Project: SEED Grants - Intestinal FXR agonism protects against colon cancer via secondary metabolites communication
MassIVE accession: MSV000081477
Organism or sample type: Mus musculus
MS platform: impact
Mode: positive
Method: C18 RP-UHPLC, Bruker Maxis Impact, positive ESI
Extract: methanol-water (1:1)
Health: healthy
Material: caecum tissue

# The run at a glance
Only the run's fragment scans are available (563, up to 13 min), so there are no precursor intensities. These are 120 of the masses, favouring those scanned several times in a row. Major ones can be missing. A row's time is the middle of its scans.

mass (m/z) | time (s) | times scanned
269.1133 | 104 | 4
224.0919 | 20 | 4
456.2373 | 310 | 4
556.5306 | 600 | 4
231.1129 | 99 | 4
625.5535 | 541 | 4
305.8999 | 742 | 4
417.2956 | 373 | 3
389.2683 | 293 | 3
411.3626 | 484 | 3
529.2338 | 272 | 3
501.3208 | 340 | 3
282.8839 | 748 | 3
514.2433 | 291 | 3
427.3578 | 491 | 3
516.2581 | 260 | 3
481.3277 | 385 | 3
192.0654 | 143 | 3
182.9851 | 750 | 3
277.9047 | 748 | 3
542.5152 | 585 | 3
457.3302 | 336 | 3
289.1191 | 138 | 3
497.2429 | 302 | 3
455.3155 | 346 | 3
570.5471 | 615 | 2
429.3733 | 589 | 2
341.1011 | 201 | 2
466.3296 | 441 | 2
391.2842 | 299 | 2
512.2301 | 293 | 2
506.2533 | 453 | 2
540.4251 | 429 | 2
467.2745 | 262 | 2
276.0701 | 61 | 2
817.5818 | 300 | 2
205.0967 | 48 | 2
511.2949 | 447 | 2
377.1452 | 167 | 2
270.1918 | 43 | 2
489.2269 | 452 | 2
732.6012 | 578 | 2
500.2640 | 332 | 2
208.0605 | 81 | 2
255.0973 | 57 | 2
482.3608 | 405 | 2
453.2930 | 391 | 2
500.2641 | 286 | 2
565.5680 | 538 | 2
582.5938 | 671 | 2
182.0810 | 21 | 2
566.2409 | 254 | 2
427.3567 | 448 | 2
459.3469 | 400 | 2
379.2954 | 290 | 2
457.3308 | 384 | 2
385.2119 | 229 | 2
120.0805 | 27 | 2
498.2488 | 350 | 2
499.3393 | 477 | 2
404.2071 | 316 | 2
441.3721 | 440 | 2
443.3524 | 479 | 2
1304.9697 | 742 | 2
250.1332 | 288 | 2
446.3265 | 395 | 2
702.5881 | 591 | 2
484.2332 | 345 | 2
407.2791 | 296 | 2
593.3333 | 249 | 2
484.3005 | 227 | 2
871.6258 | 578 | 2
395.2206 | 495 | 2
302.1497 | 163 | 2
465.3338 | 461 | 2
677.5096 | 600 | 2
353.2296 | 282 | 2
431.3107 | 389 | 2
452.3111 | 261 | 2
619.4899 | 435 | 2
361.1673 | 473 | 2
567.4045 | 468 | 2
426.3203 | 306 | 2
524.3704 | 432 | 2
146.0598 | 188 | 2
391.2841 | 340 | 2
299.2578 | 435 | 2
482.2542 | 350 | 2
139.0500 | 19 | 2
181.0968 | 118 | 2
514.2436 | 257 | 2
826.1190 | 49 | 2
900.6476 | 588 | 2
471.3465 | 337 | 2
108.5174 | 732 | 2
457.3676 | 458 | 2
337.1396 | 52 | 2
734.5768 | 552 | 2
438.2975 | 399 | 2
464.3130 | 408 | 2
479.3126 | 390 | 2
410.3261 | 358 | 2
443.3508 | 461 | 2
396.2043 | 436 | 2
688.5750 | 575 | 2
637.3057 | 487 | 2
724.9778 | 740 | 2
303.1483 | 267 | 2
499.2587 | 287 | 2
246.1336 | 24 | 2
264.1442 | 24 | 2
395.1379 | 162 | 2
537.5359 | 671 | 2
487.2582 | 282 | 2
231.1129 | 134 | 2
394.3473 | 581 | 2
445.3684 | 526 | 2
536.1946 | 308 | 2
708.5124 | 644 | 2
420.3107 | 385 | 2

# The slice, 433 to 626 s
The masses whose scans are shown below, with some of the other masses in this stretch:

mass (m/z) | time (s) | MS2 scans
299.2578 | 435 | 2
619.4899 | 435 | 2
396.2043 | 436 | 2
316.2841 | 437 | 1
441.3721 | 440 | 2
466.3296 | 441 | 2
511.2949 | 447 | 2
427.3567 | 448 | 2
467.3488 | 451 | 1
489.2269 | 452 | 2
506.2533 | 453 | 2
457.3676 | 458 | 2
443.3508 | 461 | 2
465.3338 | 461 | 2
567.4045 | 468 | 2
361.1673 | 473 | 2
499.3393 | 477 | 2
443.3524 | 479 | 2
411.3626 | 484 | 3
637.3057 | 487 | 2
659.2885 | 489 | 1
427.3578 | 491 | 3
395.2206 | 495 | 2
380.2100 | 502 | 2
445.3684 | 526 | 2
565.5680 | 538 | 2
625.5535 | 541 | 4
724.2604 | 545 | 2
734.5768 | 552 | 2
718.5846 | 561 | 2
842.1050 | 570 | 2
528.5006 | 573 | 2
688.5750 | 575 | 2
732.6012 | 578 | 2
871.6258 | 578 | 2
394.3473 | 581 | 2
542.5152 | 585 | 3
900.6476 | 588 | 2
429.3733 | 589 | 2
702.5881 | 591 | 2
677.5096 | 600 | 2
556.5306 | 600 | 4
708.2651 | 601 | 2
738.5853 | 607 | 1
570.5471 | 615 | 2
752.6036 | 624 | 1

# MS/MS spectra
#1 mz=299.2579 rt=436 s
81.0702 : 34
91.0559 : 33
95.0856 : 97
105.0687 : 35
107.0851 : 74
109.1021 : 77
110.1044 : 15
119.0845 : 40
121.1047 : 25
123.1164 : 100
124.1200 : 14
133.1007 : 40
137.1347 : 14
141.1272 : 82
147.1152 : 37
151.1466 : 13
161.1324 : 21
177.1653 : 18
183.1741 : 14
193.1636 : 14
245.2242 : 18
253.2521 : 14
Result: Neutral losses: CH2O2 to 253.2521. Fragment formulas: 123.1164 C9H15+, 95.0856 C7H11+. Tentatively 10-Oxooctadecanoic acid, CCCCCCCCC(=O)CCCCCCCCC(=O)O (C18H34O3, [M+H]+).
Structure candidates for C18H34O3 [M+H]+, most likely first: 10-Oxooctadecanoic acid, CCCCCCCCC(=O)CCCCCCCCC(=O)O (0.62); not listed (0.38)

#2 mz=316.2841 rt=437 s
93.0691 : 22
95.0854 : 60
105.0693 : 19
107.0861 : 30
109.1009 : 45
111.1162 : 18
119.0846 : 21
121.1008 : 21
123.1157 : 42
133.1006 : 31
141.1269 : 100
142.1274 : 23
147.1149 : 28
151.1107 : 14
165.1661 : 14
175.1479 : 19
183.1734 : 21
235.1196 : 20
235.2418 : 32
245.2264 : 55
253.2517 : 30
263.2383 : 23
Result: Comes out with scan 1, and the two masses fit one molecule, C18H34O3, as [M+H]+ there and [M+NH4]+ here. The ion is then C18H38NO3+.
Structure candidates for C18H34O3 [M+NH4]+, most likely first: 10-Oxooctadecanoic acid, CCCCCCCCC(=O)CCCCCCCCC(=O)O (0.48); 9-Oxooctadecanoic acid, CCCCCCCCCC(=O)CCCCCCCC(=O)O (0.03); not listed (0.49)

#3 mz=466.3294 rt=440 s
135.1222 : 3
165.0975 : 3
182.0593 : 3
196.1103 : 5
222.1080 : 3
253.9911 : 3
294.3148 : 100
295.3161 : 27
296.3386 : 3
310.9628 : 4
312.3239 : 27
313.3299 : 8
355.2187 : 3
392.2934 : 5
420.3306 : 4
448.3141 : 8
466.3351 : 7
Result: Likely the lipid LPE O-18:1 (C23H48NO6P, [M+H]+). A better scan would help confirm this.

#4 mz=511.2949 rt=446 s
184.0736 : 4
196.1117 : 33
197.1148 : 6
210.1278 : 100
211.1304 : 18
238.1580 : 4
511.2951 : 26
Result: Tentatively CCOC(=O)C=Cc1cccc(N(Cc2ccc(-c3ccc(N(C)C)cc3)cc2)C(=O)C2CCCCC2)c1 (C33H38N2O3, [M+H]+).
Structure candidates for C33H38N2O3 [M+H]+, most likely first: CCOC(=O)C=Cc1cccc(N(Cc2ccc(-c3ccc(N(C)C)cc3)cc2)C(=O)C2CCCCC2)c1 (0.53); not listed (0.47)

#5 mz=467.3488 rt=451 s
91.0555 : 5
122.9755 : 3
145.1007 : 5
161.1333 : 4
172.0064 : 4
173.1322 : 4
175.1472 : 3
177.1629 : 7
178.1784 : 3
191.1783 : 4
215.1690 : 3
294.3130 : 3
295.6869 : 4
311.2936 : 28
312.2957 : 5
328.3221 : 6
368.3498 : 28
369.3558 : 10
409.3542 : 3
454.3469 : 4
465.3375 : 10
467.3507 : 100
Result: Low-mass fragments fit 173.1322 C13H17+, 145.1007 C11H13+. No formula scored well. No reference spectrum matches.

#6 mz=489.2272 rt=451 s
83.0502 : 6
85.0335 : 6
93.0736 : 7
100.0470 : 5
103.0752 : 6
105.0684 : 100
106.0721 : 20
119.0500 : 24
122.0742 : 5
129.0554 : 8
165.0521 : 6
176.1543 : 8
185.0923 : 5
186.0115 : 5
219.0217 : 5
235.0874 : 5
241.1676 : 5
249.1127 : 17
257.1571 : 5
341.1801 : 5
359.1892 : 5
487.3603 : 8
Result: Best ion formula, uncertain: C30H33O6+. Another ion of the same compound would help confirm this.

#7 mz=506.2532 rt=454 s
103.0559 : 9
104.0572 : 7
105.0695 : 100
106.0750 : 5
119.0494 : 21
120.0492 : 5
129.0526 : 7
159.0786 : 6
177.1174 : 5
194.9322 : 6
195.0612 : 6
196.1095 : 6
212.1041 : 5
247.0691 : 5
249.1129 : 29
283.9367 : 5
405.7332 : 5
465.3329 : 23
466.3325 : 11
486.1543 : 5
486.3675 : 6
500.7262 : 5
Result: C30H36NO6+; most likely C30H32O6 as [M+NH4]+. No structure assigned. A better scan would help confirm this.
Structure candidates for C30H32O6 [M+NH4]+, most likely first: Cc1ccc(C2OCC(C3OC(c4ccc(C)cc4)OC4COC(c5ccc(C)cc5)OC43)O2)cc1 (0.14); not listed (0.86)

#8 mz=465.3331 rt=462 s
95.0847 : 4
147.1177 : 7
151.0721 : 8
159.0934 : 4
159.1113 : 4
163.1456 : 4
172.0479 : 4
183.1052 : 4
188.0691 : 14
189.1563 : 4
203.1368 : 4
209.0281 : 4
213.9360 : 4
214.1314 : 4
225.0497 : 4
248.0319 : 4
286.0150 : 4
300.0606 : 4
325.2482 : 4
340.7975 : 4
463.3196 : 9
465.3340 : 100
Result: Best ion formula, uncertain: C29H46NaO3+. A better scan would help confirm this.

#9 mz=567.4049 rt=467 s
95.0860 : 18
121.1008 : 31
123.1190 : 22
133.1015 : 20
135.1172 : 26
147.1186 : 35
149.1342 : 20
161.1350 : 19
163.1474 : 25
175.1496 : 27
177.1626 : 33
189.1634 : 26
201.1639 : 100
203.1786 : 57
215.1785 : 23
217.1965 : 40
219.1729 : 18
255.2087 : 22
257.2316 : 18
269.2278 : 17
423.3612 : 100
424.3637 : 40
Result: Best ion formula, uncertain: C36H55O5+.
Structure candidates for C36H56O6 [M+H-H2O]+, most likely first: CC1=C(O)C(=O)CC(OC2CC(C)(C)CC3C4=CCC5C6(C)CCC(O)C(C)(CO)C6CCC5(C)C4(C)CCC23C)O1 (0.14); not listed (0.86)

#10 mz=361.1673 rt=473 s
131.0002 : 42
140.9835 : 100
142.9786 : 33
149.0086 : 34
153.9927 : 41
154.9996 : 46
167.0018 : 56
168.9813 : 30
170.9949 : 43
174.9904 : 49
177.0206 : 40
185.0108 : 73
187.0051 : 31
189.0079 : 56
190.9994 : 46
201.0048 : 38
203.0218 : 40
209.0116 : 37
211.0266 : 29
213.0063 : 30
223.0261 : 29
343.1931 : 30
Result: Reads as metal adduct ion.

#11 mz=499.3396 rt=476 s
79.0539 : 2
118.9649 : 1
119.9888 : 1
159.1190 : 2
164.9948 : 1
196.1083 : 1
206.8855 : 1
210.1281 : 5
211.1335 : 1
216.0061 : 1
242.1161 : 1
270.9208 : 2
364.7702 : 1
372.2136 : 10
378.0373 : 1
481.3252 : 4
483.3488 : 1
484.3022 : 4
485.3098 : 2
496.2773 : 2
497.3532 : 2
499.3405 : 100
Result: Best ion formula, uncertain: C24H52O8P+. A better scan would help confirm this.

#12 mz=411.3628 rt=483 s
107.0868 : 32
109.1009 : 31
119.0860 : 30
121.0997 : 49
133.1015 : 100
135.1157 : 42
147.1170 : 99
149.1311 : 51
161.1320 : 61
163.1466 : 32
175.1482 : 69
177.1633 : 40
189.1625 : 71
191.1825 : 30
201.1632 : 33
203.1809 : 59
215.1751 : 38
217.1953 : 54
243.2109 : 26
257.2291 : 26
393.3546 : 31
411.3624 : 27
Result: The ion is C29H47O+. A better scan would help confirm this.

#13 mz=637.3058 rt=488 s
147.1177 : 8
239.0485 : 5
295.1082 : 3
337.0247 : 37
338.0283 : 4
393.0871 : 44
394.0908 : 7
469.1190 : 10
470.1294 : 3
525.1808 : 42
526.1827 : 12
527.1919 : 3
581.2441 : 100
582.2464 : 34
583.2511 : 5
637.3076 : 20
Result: Neutral losses: C4H8 to 581.2441. Best ion formula, uncertain: C33H51O8P2+.
Structure candidates for C33H50O8P2 [M+H]+, most likely first: CC(C)(C)c1ccc(OP2(=O)OCC3(CO2)COP(=O)(Oc2ccc(C(C)(C)C)cc2C(C)(C)C)OC3)c(C(C)(C)C)c1 (0.47); not listed (0.53)

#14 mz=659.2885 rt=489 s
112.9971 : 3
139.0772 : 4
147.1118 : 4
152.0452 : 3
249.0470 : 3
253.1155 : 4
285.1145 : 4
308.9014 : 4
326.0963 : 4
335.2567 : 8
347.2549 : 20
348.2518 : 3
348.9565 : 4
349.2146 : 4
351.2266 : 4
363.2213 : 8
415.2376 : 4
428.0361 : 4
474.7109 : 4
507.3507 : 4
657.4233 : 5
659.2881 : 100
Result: Low-mass fragments fit 152.0452 C6H6N3O2+. No formula scored well. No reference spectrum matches.

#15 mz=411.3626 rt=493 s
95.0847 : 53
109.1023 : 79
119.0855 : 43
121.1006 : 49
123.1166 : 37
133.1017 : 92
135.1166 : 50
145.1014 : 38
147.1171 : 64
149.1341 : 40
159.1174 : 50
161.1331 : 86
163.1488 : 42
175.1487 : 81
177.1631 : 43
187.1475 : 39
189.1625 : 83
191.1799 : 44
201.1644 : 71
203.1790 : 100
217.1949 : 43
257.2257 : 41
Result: Assigned product ions: 203.1790 C15H23+, 133.1017 C10H13+. C29H47O+; most likely C29H46O as [M+H]+. No structure assigned.
Structure candidates for C29H46O [M+H]+, most likely first: CC1(C)CCC2CCC3(C)C(=CCC4C5(C)CCC(=O)C(C)(C)C5CCC43C)C2C1 (0.29); CC1CCC2(C)CCC3(C)C(=CCC4C5(C)CCC(=O)C(C)C5CCC43C)C2C1C (0.03); not listed (0.68)

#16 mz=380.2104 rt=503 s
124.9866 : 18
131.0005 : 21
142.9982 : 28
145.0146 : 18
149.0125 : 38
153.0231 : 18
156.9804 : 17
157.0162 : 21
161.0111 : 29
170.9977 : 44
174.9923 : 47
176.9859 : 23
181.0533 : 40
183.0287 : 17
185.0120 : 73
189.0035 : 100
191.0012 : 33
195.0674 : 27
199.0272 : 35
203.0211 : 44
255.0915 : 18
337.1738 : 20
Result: Reads as metal adduct ion.

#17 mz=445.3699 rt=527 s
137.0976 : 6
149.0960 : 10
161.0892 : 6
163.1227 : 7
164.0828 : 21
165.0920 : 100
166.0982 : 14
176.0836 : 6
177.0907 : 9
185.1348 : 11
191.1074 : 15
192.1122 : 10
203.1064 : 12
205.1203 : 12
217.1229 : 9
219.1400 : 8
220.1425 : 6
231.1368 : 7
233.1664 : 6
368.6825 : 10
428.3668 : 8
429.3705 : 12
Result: Low-mass fragments fit 163.1227 C10H15N2+, 149.0960 C10H13O+. No formula scored well. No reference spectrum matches.

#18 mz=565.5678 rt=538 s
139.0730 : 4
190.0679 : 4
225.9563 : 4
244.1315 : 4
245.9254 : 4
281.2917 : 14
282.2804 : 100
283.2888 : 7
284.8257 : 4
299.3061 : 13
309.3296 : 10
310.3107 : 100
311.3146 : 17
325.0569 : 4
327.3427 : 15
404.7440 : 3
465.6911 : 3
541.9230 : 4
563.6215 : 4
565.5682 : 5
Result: The ion is C36H73N2O2+. A better scan would help confirm this.

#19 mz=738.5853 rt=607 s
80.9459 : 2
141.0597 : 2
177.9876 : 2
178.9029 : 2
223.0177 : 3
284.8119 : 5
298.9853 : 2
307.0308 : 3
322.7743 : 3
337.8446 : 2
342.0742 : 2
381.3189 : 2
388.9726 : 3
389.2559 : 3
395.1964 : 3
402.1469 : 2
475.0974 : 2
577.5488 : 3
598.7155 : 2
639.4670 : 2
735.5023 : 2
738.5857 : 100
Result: Best ion formula, uncertain: C41H81NNaO8+. Another ion of the same compound would help confirm this.

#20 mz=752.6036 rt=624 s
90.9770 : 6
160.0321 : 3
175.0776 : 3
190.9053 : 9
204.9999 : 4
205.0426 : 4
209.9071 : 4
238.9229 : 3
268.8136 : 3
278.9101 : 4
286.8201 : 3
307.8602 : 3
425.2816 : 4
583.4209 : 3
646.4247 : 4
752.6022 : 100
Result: Best ion formula, uncertain: C42H83NNaO8+. Another ion of the same compound would help confirm this.

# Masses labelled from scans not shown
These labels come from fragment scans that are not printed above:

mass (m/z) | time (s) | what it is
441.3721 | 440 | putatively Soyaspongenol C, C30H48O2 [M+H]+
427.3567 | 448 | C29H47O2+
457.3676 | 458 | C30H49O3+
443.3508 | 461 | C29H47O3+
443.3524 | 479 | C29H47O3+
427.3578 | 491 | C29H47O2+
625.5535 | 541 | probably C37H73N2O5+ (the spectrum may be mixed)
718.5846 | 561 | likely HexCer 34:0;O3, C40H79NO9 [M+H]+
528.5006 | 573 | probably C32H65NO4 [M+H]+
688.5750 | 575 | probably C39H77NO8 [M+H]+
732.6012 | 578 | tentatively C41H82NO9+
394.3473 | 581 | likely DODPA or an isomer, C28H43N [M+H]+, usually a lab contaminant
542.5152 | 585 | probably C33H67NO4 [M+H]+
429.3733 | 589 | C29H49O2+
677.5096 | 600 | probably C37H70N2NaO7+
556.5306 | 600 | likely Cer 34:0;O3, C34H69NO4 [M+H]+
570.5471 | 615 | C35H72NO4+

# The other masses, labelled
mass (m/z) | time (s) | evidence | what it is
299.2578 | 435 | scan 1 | tentatively 10-Oxooctadecanoic acid, C18H34O3 [M+H]+
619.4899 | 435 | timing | probably [2M+Na]+ of the molecule that gives 299.2578 (tentatively 10-Oxooctadecanoic acid)
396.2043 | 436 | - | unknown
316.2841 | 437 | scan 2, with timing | probably [M+NH4]+ of the molecule that gives 299.2578 (tentatively 10-Oxooctadecanoic acid)
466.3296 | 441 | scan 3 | likely LPE O-18:1, C23H48NO6P [M+H]+
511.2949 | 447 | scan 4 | tentatively CCOC(=O)C=Cc1cccc(N(Cc2ccc(-c3ccc(N(C)C)cc3)cc2)C(=O)C2CCCCC2)c1, C33H38N2O3 [M+H]+
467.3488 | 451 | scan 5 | unknown
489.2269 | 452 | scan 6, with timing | probably [M+H]+ of the molecule that gives 506.2533 (C30H32O6)
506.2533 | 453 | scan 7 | probably C30H32O6 [M+NH4]+
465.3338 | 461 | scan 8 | tentatively C29H46NaO3+
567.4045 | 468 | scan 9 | tentatively C36H55O5+
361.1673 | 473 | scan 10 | probably a metal adduct ion
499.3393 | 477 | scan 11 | tentatively C24H52O8P+
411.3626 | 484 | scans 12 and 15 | probably C29H46O [M+H]+
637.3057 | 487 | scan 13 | tentatively C33H51O8P2+
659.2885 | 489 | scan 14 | unknown
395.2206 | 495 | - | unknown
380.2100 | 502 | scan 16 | probably a metal adduct ion
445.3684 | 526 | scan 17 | unknown
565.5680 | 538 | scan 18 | probably C36H73N2O2+
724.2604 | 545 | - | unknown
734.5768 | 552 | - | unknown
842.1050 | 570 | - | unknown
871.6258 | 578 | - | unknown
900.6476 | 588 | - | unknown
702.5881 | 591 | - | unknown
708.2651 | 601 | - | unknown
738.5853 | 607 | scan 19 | tentatively C41H81NNaO8+
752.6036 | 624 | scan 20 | tentatively C42H83NNaO8+

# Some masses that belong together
- At 435 s, 3 masses probably come from one molecule, tentatively 10-Oxooctadecanoic acid (C18H34O3): 299.2578 [M+H]+, 316.2841 [M+NH4]+ and 619.4899 [2M+Na]+.
- At 453 s, 2 masses probably come from one molecule, C30H32O6: 506.2533 [M+NH4]+ and 489.2269 [M+H]+.